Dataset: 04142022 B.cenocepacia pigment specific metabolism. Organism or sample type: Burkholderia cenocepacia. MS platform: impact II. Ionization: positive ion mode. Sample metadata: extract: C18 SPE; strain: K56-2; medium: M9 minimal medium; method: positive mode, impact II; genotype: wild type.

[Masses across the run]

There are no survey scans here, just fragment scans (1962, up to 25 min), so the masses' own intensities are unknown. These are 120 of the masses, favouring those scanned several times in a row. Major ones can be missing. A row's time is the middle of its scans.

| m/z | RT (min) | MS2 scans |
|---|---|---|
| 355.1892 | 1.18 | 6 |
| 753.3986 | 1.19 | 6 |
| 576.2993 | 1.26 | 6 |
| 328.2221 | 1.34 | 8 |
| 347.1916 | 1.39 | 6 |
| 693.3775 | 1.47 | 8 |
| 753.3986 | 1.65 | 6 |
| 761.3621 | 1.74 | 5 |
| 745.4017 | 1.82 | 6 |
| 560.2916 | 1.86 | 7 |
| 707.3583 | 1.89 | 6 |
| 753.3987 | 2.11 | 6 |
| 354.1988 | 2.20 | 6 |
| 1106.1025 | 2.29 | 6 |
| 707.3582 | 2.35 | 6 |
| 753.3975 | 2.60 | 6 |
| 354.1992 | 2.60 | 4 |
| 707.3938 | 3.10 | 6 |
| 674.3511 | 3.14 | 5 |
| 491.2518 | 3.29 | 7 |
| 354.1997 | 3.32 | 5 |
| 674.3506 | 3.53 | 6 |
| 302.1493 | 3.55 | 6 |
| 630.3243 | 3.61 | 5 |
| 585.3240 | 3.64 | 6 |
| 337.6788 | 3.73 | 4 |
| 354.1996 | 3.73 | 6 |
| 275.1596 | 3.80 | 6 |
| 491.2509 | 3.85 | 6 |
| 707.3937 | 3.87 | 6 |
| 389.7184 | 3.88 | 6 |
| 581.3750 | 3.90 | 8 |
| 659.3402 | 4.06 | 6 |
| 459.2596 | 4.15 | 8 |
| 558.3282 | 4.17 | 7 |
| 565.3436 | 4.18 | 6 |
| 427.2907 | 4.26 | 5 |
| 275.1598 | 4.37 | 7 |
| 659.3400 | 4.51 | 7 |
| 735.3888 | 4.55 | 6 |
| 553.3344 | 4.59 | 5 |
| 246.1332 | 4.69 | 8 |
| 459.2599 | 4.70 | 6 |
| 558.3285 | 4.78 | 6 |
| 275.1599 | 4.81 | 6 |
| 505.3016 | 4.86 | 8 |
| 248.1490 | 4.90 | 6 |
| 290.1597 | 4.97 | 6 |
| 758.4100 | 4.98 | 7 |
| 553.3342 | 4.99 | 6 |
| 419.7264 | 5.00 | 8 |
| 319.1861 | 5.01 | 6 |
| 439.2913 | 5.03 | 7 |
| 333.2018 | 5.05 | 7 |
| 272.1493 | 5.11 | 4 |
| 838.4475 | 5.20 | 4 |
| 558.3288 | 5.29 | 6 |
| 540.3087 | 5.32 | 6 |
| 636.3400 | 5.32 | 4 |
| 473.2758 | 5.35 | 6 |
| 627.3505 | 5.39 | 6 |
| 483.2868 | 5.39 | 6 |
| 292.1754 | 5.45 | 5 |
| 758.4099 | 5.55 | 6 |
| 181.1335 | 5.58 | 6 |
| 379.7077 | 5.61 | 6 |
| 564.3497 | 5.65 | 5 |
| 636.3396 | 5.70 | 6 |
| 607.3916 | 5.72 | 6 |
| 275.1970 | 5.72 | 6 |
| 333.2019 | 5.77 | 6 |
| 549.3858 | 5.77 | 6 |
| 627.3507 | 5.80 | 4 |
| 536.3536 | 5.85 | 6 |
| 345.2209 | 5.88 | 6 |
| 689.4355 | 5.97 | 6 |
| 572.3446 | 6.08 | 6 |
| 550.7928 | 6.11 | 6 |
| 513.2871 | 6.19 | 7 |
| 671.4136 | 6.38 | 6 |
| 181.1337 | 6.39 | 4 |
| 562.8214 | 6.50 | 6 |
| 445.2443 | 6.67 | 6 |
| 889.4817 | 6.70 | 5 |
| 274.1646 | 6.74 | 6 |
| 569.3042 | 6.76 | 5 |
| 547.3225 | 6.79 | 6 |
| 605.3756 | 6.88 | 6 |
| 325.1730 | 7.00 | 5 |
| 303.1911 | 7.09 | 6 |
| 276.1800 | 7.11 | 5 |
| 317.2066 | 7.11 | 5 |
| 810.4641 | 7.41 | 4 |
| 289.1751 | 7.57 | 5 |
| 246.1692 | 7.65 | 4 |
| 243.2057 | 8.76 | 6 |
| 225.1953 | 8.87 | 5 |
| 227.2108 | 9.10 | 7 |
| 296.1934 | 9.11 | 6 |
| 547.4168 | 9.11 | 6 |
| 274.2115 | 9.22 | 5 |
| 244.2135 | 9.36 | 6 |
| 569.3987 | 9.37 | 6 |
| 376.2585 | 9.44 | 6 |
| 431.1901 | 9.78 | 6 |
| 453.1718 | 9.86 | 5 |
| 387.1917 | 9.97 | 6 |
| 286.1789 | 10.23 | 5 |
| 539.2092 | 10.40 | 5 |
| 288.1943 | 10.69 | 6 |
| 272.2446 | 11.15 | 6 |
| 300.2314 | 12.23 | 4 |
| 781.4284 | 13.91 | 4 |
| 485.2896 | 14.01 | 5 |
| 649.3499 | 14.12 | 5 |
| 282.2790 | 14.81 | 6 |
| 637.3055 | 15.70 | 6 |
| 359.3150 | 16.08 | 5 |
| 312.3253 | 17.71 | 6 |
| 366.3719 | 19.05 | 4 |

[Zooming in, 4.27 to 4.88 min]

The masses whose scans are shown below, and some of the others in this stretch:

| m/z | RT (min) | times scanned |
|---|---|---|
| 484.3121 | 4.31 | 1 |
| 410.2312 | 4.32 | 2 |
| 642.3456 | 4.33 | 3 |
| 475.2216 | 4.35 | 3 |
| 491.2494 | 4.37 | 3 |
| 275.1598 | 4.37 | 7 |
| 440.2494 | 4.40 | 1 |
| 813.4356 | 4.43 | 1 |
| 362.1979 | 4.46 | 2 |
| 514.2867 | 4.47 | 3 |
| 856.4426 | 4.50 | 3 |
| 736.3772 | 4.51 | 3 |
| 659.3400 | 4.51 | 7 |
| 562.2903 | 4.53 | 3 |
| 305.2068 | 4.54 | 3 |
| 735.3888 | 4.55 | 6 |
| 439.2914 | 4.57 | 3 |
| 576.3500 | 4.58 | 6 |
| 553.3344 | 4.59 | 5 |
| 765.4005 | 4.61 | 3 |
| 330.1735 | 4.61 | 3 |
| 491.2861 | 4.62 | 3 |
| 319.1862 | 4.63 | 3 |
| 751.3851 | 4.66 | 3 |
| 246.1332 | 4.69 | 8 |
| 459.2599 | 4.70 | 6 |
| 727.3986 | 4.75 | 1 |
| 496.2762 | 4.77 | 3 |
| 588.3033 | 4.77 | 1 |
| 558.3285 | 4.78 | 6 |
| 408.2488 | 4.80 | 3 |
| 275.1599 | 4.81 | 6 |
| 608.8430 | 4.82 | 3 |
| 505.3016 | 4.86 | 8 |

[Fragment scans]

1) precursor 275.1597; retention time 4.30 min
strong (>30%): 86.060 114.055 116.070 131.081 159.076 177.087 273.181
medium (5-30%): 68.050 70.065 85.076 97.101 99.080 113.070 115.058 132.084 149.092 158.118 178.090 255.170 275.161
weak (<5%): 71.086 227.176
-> Likely formula C12H22N2O5 ([M+H]+, ion C12H23N2O5+). (p = 0.96).
Peaks:
- 275.161 C12H23N2O5+ precursor
- 177.087 C6H13N2O4+ loss of C6H10O
- 159.076 C6H11N2O3+ loss of C6H12O2
- 158.118 C8H16NO2+ loss of C4H7NO3
- 149.092 C5H13N2O3+ loss of C7H10O2
- 116.070 C5H10NO2+ loss of C7H13NO3
- 114.055 C5H8NO2+ loss of C7H15NO3
- 113.070 C5H9N2O+ loss of C7H14O4
- 99.080 C6H11O+ loss of C6H12N2O4
- 97.101 C7H13+ loss of C5H10N2O5
- 86.060 C4H8NO+ loss of C8H15NO4
- 85.076 C4H9N2+ loss of C8H14O5
- 71.086 C5H11+
- 70.065 C4H8N+
- 68.050 C4H6N+

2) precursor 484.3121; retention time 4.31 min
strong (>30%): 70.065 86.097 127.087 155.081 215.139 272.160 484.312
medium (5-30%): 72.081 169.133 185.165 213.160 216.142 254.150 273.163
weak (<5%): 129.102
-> Likely formula C23H41N5O6 ([M+H]+, ion C23H42N5O6+). (p = 1.00). Likely class: Polypeptides.
Possible structures for C23H41N5O6 [M+H]+ (probability):
- CC(C)CC(NC(=O)C(N)C(C)C)C(=O)NCC(=O)N1CCCC1C(=O)NC(C(=O)O)C(C)C, p=0.47
- CCC(C)C(NC(=O)C(N)C(C)C)C(=O)NCC(=O)N1CCCC1C(=O)NC(C(=O)O)C(C)C (in silico), p=0.04
- CCC(C)C(N)C(=O)NC(C(=O)NCC(=O)N1CCCC1C(=O)NC(C(=O)O)C(C)C)C(C)C (in silico), p=0.04
- something else, p=0.45
Peaks:
- 484.312 C23H42N5O6+ precursor
- 272.160 C12H22N3O4+
- 254.150 C12H20N3O3+
- 215.139 C10H19N2O3+
- 213.160 C11H21N2O2+
- 185.165 C10H21N2O+
- 169.133 C9H17N2O+
- 155.081 C7H11N2O2+
- 129.102 C6H13N2O+
- 127.087 C6H11N2O+
- 86.097 C5H12N+
- 72.081 C4H10N+
- 70.065 C4H8N+

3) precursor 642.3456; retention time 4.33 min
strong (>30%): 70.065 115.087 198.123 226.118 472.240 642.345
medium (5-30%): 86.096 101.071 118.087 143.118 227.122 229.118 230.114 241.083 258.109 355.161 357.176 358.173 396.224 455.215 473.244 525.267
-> Likely formula C28H47N7O10 ([M+H]+, ion C28H48N7O10+). (p = 0.97).
Peaks:
- 642.345 C28H48N7O10+ precursor
- 472.240 C20H34N5O8+ loss of C8H14N2O2
- 229.118 C10H17N2O4+
- 226.118 C10H16N3O3+
- 198.123 C9H16N3O2+
- 143.118 C7H15N2O+
- 118.087 C5H12NO2+
- 115.087 C5H11N2O+
- 101.071 C4H9N2O+
- 86.096 C5H12N+
- 70.065 C4H8N+

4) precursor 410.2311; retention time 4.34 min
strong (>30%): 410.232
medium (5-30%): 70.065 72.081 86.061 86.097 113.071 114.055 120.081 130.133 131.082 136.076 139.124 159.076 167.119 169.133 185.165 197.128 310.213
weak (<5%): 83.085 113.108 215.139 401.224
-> Tentative formulas, best first: C17H36N3O6S+ 0.13. Fragments with one fitting formula: 167.119 C9H15N2O+, 159.076 C6H11N2O3+, 139.124 C8H15N2+, 136.076 C8H10NO+, 130.133 C6H16N3+, 120.081 C8H10N+, 114.055 C5H8NO2+, 113.108 C6H13N2+, 113.071 C5H9N2O+, 86.097 C5H12N+, 86.061 C4H8NO+, 83.085 C6H11+, 72.081 C4H10N+, 70.065 C4H8N+. Often a marker: 136.076 (tyrosine immonium), 120.081 (phenylalanine immonium), 86.097 (leucine or isoleucine immonium); isomers are possible.

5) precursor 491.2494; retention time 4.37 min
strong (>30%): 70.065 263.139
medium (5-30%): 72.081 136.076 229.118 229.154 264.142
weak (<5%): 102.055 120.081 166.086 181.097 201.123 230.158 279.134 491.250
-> Likely formula C24H34N4O7 ([M+H]+, ion C24H35N4O7+). (p = 0.98). Likely class: Carboxylic acids and derivatives.
Possible structures for C24H34N4O7 [M+H]+ (probability):
- CC(C)C(N)C(=O)NC(CCC(=O)O)C(=O)N1CCCC1C(=O)NC(Cc1ccccc1)C(=O)O (in silico), p=0.21
- something else, p=0.79
Peaks:
- 491.250 C24H35N4O7+ precursor
- 263.139 C14H19N2O3+
- 229.154 C11H21N2O3+
- 229.118 C10H17N2O4+
- 201.123 C9H17N2O3+
- 136.076 C8H10NO+
- 102.055 C4H8NO2+
- 72.081 C4H10N+
- 70.065 C4H8N+

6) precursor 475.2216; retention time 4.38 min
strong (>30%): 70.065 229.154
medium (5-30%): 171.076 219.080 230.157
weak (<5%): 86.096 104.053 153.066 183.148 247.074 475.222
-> The ion is C20H35N4O7S+. (p = 1.00).
Peaks:
- 475.222 C20H35N4O7S+ precursor
- 229.154 C11H21N2O3+
- 171.076 C7H11N2O3+
- 104.053 C4H10NS+
- 70.065 C4H8N+

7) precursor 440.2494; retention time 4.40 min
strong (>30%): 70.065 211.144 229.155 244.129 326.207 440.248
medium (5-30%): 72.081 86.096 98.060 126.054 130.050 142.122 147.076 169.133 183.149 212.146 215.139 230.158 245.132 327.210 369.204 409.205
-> Likely formula C20H33N5O6 ([M+H]+, ion C20H34N5O6+). (p = 0.97). Likely class: Polypeptides.
Possible structures for C20H33N5O6 [M+H]+ (probability):
- CC(C)C(NC(=O)C1CCCN1)C(=O)N1CCCC1C(=O)NC(CCC(N)=O)C(=O)O (in silico), p=0.07
- CC(C)C(N)C(=O)N1CCCC1C(=O)N1CCCC1C(=O)NC(CCC(N)=O)C(=O)O (in silico), p=0.03
- something else, p=0.90
Peaks:
- 440.248 C20H34N5O6+ precursor
- 369.204 C18H29N2O6+ loss of C2H5N3
- 326.207 C16H28N3O4+ loss of C4H6N2O2
- 244.129 C10H18N3O4+ loss of C10H16N2O2
- 229.155 C11H21N2O3+
- 215.139 C10H19N2O3+
- 211.144 C11H19N2O2+
- 183.149 C10H19N2O+
- 169.133 C9H17N2O+
- 147.076 C5H11N2O3+
- 142.122 C8H16NO+
- 130.050 C5H8NO3+
- 126.054 C6H8NO2+
- 98.060 C5H8NO+
- 86.096 C5H12N+
- 72.081 C4H10N+
- 70.065 C4H8N+

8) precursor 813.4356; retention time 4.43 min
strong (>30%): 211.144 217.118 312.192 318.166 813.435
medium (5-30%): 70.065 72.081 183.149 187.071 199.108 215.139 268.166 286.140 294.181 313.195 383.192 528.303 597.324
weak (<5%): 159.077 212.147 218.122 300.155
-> Likely formula C36H60N8O13 ([M+H]+, ion C36H61N8O13+). (p = 0.93).
Peaks:
- 813.435 C36H61N8O13+ precursor
- 294.181 C15H24N3O3+
- 268.166 C13H22N3O3+
- 217.118 C9H17N2O4+
- 215.139 C10H19N2O3+
- 211.144 C11H19N2O2+
- 199.108 C9H15N2O3+
- 187.071 C7H11N2O4+
- 183.149 C10H19N2O+
- 159.077 C6H11N2O3+
- 72.081 C4H10N+
- 70.065 C4H8N+

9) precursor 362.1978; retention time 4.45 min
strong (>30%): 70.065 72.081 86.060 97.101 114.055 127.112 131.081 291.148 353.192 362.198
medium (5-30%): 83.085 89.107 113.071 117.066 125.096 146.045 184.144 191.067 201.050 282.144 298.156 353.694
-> Fragments with one fitting formula: 117.066 C4H9N2O2+, 114.055 C5H8NO2+, 113.071 C5H9N2O+, 97.101 C7H13+, 89.107 C4H13N2+, 86.060 C4H8NO+, 83.085 C6H11+, 72.081 C4H10N+, 70.065 C4H8N+. Often a marker: 70.065 (proline immonium); isomers are possible.

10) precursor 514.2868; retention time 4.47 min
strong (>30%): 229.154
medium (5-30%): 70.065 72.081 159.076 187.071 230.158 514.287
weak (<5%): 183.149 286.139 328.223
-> Likely formula C23H39N5O8 ([M+H]+, ion C23H40N5O8+). (p = 0.97).
Peaks:
- 514.287 C23H40N5O8+ precursor
- 286.139 C12H20N3O5+
- 229.154 C11H21N2O3+
- 187.071 C7H11N2O4+
- 159.076 C6H11N2O3+
- 72.081 C4H10N+
- 70.065 C4H8N+

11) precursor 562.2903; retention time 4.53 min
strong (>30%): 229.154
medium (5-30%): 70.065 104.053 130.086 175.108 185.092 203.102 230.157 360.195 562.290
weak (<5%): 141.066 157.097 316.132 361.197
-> Likely formula C24H43N5O8S ([M+H]+, ion C24H44N5O8S+). (p = 0.95).
Possible structures for C24H43N5O8S [M+H]+ (probability):
- CSCCC(NC(=O)C(NC(=O)C(N)C(C)O)C(C)O)C(=O)N1CCCC1C(=O)NC(CC(C)C)C(=O)O (in silico), p=0.07
- CCC(C)C(NC(=O)C1CCCN1C(=O)C(CCSC)NC(=O)C(NC(=O)C(N)C(C)O)C(C)O)C(=O)O (in silico), p=0.05
- something else, p=0.88
Peaks:
- 562.290 C24H44N5O8S+ precursor
- 360.195 C16H30N3O4S+
- 316.132 C13H22N3O4S+
- 229.154 C11H21N2O3+
- 203.102 C8H15N2O4+
- 185.092 C8H13N2O3+
- 175.108 C7H15N2O3+
- 130.086 C6H12NO2+
- 104.053 C4H10NS+
- 70.065 C4H8N+

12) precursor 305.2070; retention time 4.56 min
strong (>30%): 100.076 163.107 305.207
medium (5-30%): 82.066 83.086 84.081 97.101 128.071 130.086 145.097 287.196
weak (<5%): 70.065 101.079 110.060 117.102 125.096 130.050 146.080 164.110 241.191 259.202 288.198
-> Likely formula C14H28N2O5 ([M+H]+, ion C14H29N2O5+). (p = 0.99). Likely class: Carboxylic acids and derivatives.
Peaks:
- 305.207 C14H29N2O5+ precursor
- 287.196 C14H27N2O4+ loss of H2O
- 259.202 C13H27N2O3+ loss of CH2O2
- 163.107 C6H15N2O3+ loss of C8H14O2
- 145.097 C6H13N2O2+ loss of C8H16O3
- 130.086 C6H12NO2+ loss of C8H17NO3
- 128.071 C6H10NO2+ loss of C8H19NO3
- 125.096 C8H13O+ loss of C6H16N2O4
- 117.102 C5H13N2O+ loss of C9H16O4
- 100.076 C5H10NO+
- 97.101 C7H13+
- 84.081 C5H10N+
- 83.086 C6H11+
- 82.066 C5H8N+
- 70.065 C4H8N+

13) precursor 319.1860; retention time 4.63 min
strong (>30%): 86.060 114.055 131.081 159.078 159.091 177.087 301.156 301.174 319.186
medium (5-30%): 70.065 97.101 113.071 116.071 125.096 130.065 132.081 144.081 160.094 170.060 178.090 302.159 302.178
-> Likely formula C14H26N2O6 ([M+H]+, ion C14H27N2O6+). (p = 0.98).
Peaks:
- 319.186 C14H27N2O6+ precursor
- 301.174 C14H25N2O5+ loss of H2O
- 177.087 C6H13N2O4+ loss of C8H14O2
- 170.060 C11H8NO+
- 159.091 C10H11N2+
- 144.081 C10H10N+
- 132.081 C9H10N+
- 130.065 C9H8N+
- 125.096 C8H13O+ loss of C6H14N2O5
- 116.071 C5H10NO2+
- 114.055 C5H8NO2+
- 113.071 C5H9N2O+
- 97.101 C7H13+
- 86.060 C4H8NO+
- 70.065 C4H8N+

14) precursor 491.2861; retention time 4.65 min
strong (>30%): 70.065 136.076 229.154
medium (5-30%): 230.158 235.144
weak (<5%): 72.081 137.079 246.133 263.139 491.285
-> The ion is C25H39N4O6+. (p = 1.00). Likely class: Carboxylic acids and derivatives.
Peaks:
- 491.285 C25H39N4O6+ precursor
- 263.139 C14H19N2O3+
- 235.144 C13H19N2O2+
- 229.154 C11H21N2O3+
- 136.076 C8H10NO+
- 70.065 C4H8N+

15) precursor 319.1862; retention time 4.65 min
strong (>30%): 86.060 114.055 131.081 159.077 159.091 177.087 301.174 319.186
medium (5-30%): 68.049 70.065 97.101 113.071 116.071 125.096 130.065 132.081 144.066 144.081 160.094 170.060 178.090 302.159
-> Likely formula C14H26N2O6 ([M+H]+, ion C14H27N2O6+). (p = 0.92). Likely class: Carboxylic acids and derivatives.
Peaks:
- 319.186 C14H27N2O6+ precursor
- 302.159 C14H24NO6+ loss of NH3
- 301.174 C14H25N2O5+ loss of H2O
- 177.087 C6H13N2O4+ loss of C8H14O2
- 170.060 C11H8NO+
- 159.091 C10H11N2+
- 159.077 C6H11N2O3+ loss of C8H16O3
- 144.081 C10H10N+
- 144.066 C6H10NO3+ loss of C8H17NO3
- 132.081 C9H10N+
- 130.065 C9H8N+
- 125.096 C8H13O+ loss of C6H14N2O5
- 116.071 C5H10NO2+
- 114.055 C5H8NO2+
- 113.071 C5H9N2O+
- 97.101 C7H13+
- 86.060 C4H8NO+
- 70.065 C4H8N+
- 68.049 C4H6N+

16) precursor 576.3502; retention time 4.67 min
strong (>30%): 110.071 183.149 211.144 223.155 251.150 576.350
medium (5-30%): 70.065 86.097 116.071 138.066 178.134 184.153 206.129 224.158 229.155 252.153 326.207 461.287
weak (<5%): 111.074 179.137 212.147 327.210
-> Likely formula C28H45N7O6 ([M+H]+, ion C28H46N7O6+). (p = 0.99). Likely class: Polypeptides.
Peaks:
- 576.350 C28H46N7O6+ precursor
- 229.155 C11H21N2O3+
- 211.144 C11H19N2O2+
- 206.129 C11H16N3O+
- 183.149 C10H19N2O+
- 178.134 C10H16N3+
- 138.066 C6H8N3O+
- 116.071 C5H10NO2+
- 110.071 C5H8N3+
- 86.097 C5H12N+
- 70.065 C4H8N+

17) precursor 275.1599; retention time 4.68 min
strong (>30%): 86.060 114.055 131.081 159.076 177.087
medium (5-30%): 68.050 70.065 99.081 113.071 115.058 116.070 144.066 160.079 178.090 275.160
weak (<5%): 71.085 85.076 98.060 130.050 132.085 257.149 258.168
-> Likely formula C12H22N2O5 ([M+H]+, ion C12H23N2O5+). (p = 0.97). Likely class: Carboxylic acids and derivatives.
Peaks:
- 275.160 C12H23N2O5+ precursor
- 257.149 C12H21N2O4+ loss of H2O
- 177.087 C6H13N2O4+ loss of C6H10O
- 159.076 C6H11N2O3+ loss of C6H12O2
- 144.066 C6H10NO3+ loss of C6H13NO2
- 116.070 C5H10NO2+ loss of C7H13NO3
- 114.055 C5H8NO2+ loss of C7H15NO3
- 113.071 C5H9N2O+ loss of C7H14O4
- 99.081 C6H11O+ loss of C6H12N2O4
- 98.060 C5H8NO+ loss of C7H15NO4
- 86.060 C4H8NO+ loss of C8H15NO4
- 71.085 C5H11+
- 70.065 C4H8N+
- 68.050 C4H6N+

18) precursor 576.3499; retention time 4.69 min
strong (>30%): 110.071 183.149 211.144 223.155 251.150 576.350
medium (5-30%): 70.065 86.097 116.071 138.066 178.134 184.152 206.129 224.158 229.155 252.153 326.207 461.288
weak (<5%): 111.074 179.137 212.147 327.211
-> Likely formula C28H45N7O6 ([M+H]+, ion C28H46N7O6+). (p = 0.99). Likely class: Polypeptides.
Peaks:
- 576.350 C28H46N7O6+ precursor
- 229.155 C11H21N2O3+
- 211.144 C11H19N2O2+
- 206.129 C11H16N3O+
- 183.149 C10H19N2O+
- 178.134 C10H16N3+
- 138.066 C6H8N3O+
- 116.071 C5H10NO2+
- 110.071 C5H8N3+
- 86.097 C5H12N+
- 70.065 C4H8N+

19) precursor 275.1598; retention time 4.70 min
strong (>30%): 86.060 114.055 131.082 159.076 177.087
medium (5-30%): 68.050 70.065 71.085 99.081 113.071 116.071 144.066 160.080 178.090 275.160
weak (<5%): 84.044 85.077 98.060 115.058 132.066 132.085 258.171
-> The ion is C12H23N2O5+. (p = 1.00). Likely class: Carboxylic acids and derivatives.
Peaks:
- 275.160 C12H23N2O5+ precursor
- 177.087 C6H13N2O4+ loss of C6H10O
- 159.076 C6H11N2O3+ loss of C6H12O2
- 144.066 C6H10NO3+ loss of C6H13NO2
- 116.071 C5H10NO2+ loss of C7H13NO3
- 114.055 C5H8NO2+ loss of C7H15NO3
- 113.071 C5H9N2O+ loss of C7H14O4
- 99.081 C6H11O+ loss of C6H12N2O4
- 98.060 C5H8NO+ loss of C7H15NO4
- 86.060 C4H8NO+ loss of C8H15NO4
- 85.077 C4H9N2+ loss of C8H14O5
- 71.085 C5H11+
- 70.065 C4H8N+
- 68.050 C4H6N+

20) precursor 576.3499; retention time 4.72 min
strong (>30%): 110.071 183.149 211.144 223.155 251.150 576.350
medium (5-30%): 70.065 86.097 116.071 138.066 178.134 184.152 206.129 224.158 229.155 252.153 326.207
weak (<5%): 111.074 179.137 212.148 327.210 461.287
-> Likely formula C28H45N7O6 ([M+H]+, ion C28H46N7O6+). (p = 1.00).
Peaks:
- 576.350 C28H46N7O6+ precursor
- 229.155 C11H21N2O3+
- 211.144 C11H19N2O2+
- 206.129 C11H16N3O+
- 183.149 C10H19N2O+
- 178.134 C10H16N3+
- 138.066 C6H8N3O+
- 116.071 C5H10NO2+
- 110.071 C5H8N3+
- 86.097 C5H12N+
- 70.065 C4H8N+

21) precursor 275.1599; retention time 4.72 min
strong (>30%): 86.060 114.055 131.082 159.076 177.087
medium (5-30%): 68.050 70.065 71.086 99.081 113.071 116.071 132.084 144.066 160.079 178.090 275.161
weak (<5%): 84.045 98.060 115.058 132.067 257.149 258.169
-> The ion is C12H23N2O5+. (p = 1.00). Likely class: Carboxylic acids and derivatives.
Peaks:
- 275.161 C12H23N2O5+ precursor
- 257.149 C12H21N2O4+ loss of H2O
- 177.087 C6H13N2O4+ loss of C6H10O
- 159.076 C6H11N2O3+ loss of C6H12O2
- 144.066 C6H10NO3+ loss of C6H13NO2
- 116.071 C5H10NO2+ loss of C7H13NO3
- 114.055 C5H8NO2+ loss of C7H15NO3
- 113.071 C5H9N2O+ loss of C7H14O4
- 99.081 C6H11O+ loss of C6H12N2O4
- 98.060 C5H8NO+ loss of C7H15NO4
- 86.060 C4H8NO+ loss of C8H15NO4
- 84.045 C4H6NO+ loss of C8H17NO4
- 71.086 C5H11+
- 70.065 C4H8N+
- 68.050 C4H6N+

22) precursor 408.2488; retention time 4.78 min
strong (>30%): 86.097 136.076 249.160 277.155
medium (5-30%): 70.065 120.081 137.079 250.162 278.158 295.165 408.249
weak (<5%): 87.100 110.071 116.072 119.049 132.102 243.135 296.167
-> [M+H]+ of C21H33N3O5; a weak lead is Tyr-Leu-Ile, CCC(C)C(NC(=O)C(CC(C)C)NC(=O)C(N)Cc1ccc(O)cc1)C(=O)O or something close to it. (p = 0.52).
Possible structures for C21H33N3O5 [M+H]+ (probability):
- Tyr-Leu-Leu, CC(C)CC(NC(=O)C(CC(C)C)NC(=O)C(N)Cc1ccc(O)cc1)C(=O)O, p=0.04
- Tyr-Leu-Ile, CCC(C)C(NC(=O)C(CC(C)C)NC(=O)C(N)Cc1ccc(O)cc1)C(=O)O, p=0.04
- Neurotensin 11-13, CCC(C)C(NC(=O)C(N)Cc1ccc(O)cc1)C(=O)NC(CC(C)C)C(=O)O, p=0.03
- Leu-Tyr-Ile, CCC(C)C(NC(=O)C(Cc1ccc(O)cc1)NC(=O)C(N)CC(C)C)C(=O)O, p=0.03
- something else, p=0.86
Peaks:
- 408.249 C21H34N3O5+ precursor
- 295.165 C15H23N2O4+ loss of C6H11NO
- 277.155 C15H21N2O3+ loss of C6H13NO2
- 249.160 C14H21N2O2+ loss of C7H13NO3
- 243.135 C11H19N2O4+ loss of C10H15NO
- 136.076 C8H10NO+
- 120.081 C8H10N+
- 86.097 C5H12N+
- 70.065 C4H8N+

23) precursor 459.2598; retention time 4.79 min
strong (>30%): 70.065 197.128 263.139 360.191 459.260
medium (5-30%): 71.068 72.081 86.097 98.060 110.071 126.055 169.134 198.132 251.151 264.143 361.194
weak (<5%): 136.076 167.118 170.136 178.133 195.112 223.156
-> Likely formula C24H34N4O5 ([M+H]+, ion C24H35N4O5+). (p = 0.99).
Possible structures for C24H34N4O5 [M+H]+ (probability):
- CC(C)C(N)C(=O)N1CCCC1C(=O)N1CCCC1C(=O)NC(Cc1ccccc1)C(=O)O (in silico), p=0.22
- something else, p=0.78
Peaks:
- 459.260 C24H35N4O5+ precursor
- 360.191 C19H26N3O4+ loss of C5H9NO
- 263.139 C14H19N2O3+ loss of C10H16N2O2
- 251.151 C12H19N4O2+
- 197.128 C10H17N2O2+
- 169.134 C9H17N2O+
- 126.055 C6H8NO2+
- 110.071 C5H8N3+
- 98.060 C5H8NO+
- 86.097 C5H12N+
- 72.081 C4H10N+
- 70.065 C4H8N+

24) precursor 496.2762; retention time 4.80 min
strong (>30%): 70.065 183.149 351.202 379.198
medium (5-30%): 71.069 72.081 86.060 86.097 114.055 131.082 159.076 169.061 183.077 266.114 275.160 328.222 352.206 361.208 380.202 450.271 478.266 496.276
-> Likely formula C23H37N5O7 ([M+H]+, ion C23H38N5O7+). (p = 0.90). Likely class: Polypeptides.
Possible structures for C23H37N5O7 [M+H]+ (probability):
- CCC(C)C(NC(=O)C1CCCN1C(=O)CNC(=O)C1CCC(=O)N1)C(=O)NC(C(=O)O)C(C)C (in silico), p=0.08
- CC(C)CC(NC(=O)C1CCCN1C(=O)CNC(=O)C1CCC(=O)N1)C(=O)NC(C(=O)O)C(C)C (in silico), p=0.06
- something else, p=0.86
Peaks:
- 496.276 C23H38N5O7+ precursor
- 478.266 C23H36N5O6+ loss of H2O
- 450.271 C22H36N5O5+ loss of CH2O2
- 379.198 C18H27N4O5+ loss of C5H11NO2
- 361.208 C15H29N4O6+ loss of C8H9NO
- 351.202 C17H27N4O4+ loss of C6H11NO3
- 328.222 C16H30N3O4+ loss of C7H8N2O3
- 275.160 C12H23N2O5+
- 266.114 C12H16N3O4+
- 183.149 C10H19N2O+
- 183.077 C8H11N2O3+
- 169.061 C7H9N2O3+
- 159.076 C6H11N2O3+
- 114.055 C5H8NO2+
- 86.097 C5H12N+
- 86.060 C4H8NO+
- 72.081 C4H10N+
- 70.065 C4H8N+

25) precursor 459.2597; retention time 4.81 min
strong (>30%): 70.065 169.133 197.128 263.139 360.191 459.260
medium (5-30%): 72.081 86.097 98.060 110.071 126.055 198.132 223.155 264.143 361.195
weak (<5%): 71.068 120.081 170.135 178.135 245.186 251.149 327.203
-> Likely formula C24H34N4O5 ([M+H]+, ion C24H35N4O5+). (p = 0.99). Likely class: Polypeptides.
Possible structures for C24H34N4O5 [M+H]+ (probability):
- CC(C)C(N)C(=O)N1CCCC1C(=O)N1CCCC1C(=O)NC(Cc1ccccc1)C(=O)O (in silico), p=0.22
- something else, p=0.78
Peaks:
- 459.260 C24H35N4O5+ precursor
- 360.191 C19H26N3O4+ loss of C5H9NO
- 263.139 C14H19N2O3+ loss of C10H16N2O2
- 251.149 C12H19N4O2+
- 197.128 C10H17N2O2+
- 178.135 C10H16N3+
- 169.133 C9H17N2O+
- 126.055 C6H8NO2+
- 110.071 C5H8N3+
- 98.060 C5H8NO+
- 86.097 C5H12N+
- 72.081 C4H10N+
- 70.065 C4H8N+

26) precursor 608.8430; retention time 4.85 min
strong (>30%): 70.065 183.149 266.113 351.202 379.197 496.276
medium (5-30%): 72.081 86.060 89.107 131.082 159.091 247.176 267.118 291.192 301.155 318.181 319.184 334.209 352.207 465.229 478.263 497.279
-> Fragments with one fitting formula: 89.107 C4H13N2+, 86.060 C4H8NO+, 72.081 C4H10N+, 70.065 C4H8N+. Often a marker: 70.065 (proline immonium); isomers are possible.

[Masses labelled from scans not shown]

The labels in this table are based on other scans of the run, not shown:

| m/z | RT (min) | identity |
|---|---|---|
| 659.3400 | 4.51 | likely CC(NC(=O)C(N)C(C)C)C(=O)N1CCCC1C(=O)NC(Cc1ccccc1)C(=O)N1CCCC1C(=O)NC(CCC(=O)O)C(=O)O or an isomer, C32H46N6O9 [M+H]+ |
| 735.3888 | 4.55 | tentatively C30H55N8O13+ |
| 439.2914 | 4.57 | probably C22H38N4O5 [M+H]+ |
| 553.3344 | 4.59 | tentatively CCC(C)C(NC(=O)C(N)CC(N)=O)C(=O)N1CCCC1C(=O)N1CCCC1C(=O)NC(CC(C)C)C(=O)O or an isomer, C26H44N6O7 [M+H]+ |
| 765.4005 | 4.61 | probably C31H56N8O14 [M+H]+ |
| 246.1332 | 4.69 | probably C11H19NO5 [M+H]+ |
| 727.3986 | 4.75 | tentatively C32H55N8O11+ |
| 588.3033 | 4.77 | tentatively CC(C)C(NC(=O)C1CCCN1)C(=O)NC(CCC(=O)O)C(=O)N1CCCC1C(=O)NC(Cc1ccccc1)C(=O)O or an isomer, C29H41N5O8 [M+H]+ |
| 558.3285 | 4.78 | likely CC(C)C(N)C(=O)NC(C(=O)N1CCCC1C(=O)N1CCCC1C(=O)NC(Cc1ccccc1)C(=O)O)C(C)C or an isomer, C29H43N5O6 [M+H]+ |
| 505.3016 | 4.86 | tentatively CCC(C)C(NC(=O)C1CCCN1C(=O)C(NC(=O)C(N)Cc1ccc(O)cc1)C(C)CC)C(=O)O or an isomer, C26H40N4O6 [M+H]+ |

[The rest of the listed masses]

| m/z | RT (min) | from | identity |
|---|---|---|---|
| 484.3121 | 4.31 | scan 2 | probably C23H41N5O6 [M+H]+ |
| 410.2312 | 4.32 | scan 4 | not assigned |
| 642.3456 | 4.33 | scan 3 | probably C28H47N7O10 [M+H]+ |
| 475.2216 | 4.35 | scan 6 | C20H35N4O7S+ |
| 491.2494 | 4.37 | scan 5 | probably C24H34N4O7 [M+H]+ |
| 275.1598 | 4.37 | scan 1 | probably C12H22N2O5 [M+H]+ |
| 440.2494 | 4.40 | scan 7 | probably C20H33N5O6 [M+H]+ |
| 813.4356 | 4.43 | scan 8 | probably C36H60N8O13 [M+H]+ |
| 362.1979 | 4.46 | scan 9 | not assigned |
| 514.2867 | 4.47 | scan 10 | probably C23H39N5O8 [M+H]+ |
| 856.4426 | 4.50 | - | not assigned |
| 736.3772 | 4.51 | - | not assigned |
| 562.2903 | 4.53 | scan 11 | probably C24H43N5O8S [M+H]+ |
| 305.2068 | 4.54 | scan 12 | probably C14H28N2O5 [M+H]+ |
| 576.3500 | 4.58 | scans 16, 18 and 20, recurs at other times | probably C28H45N7O6 [M+H]+ (perhaps background, or a peak's tail) |
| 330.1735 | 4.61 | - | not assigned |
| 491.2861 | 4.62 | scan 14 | C25H39N4O6+ |
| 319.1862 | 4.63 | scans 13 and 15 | probably C14H26N2O6 [M+H]+ |
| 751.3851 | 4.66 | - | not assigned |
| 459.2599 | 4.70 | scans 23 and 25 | probably C24H34N4O5 [M+H]+ |
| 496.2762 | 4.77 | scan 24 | probably C23H37N5O7 [M+H]+ |
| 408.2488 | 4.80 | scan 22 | tentatively Tyr-Leu-Ile or an isomer, C21H33N3O5 [M+H]+ |
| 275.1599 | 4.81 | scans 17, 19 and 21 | probably C12H22N2O5 [M+H]+ |
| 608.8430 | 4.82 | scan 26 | not assigned |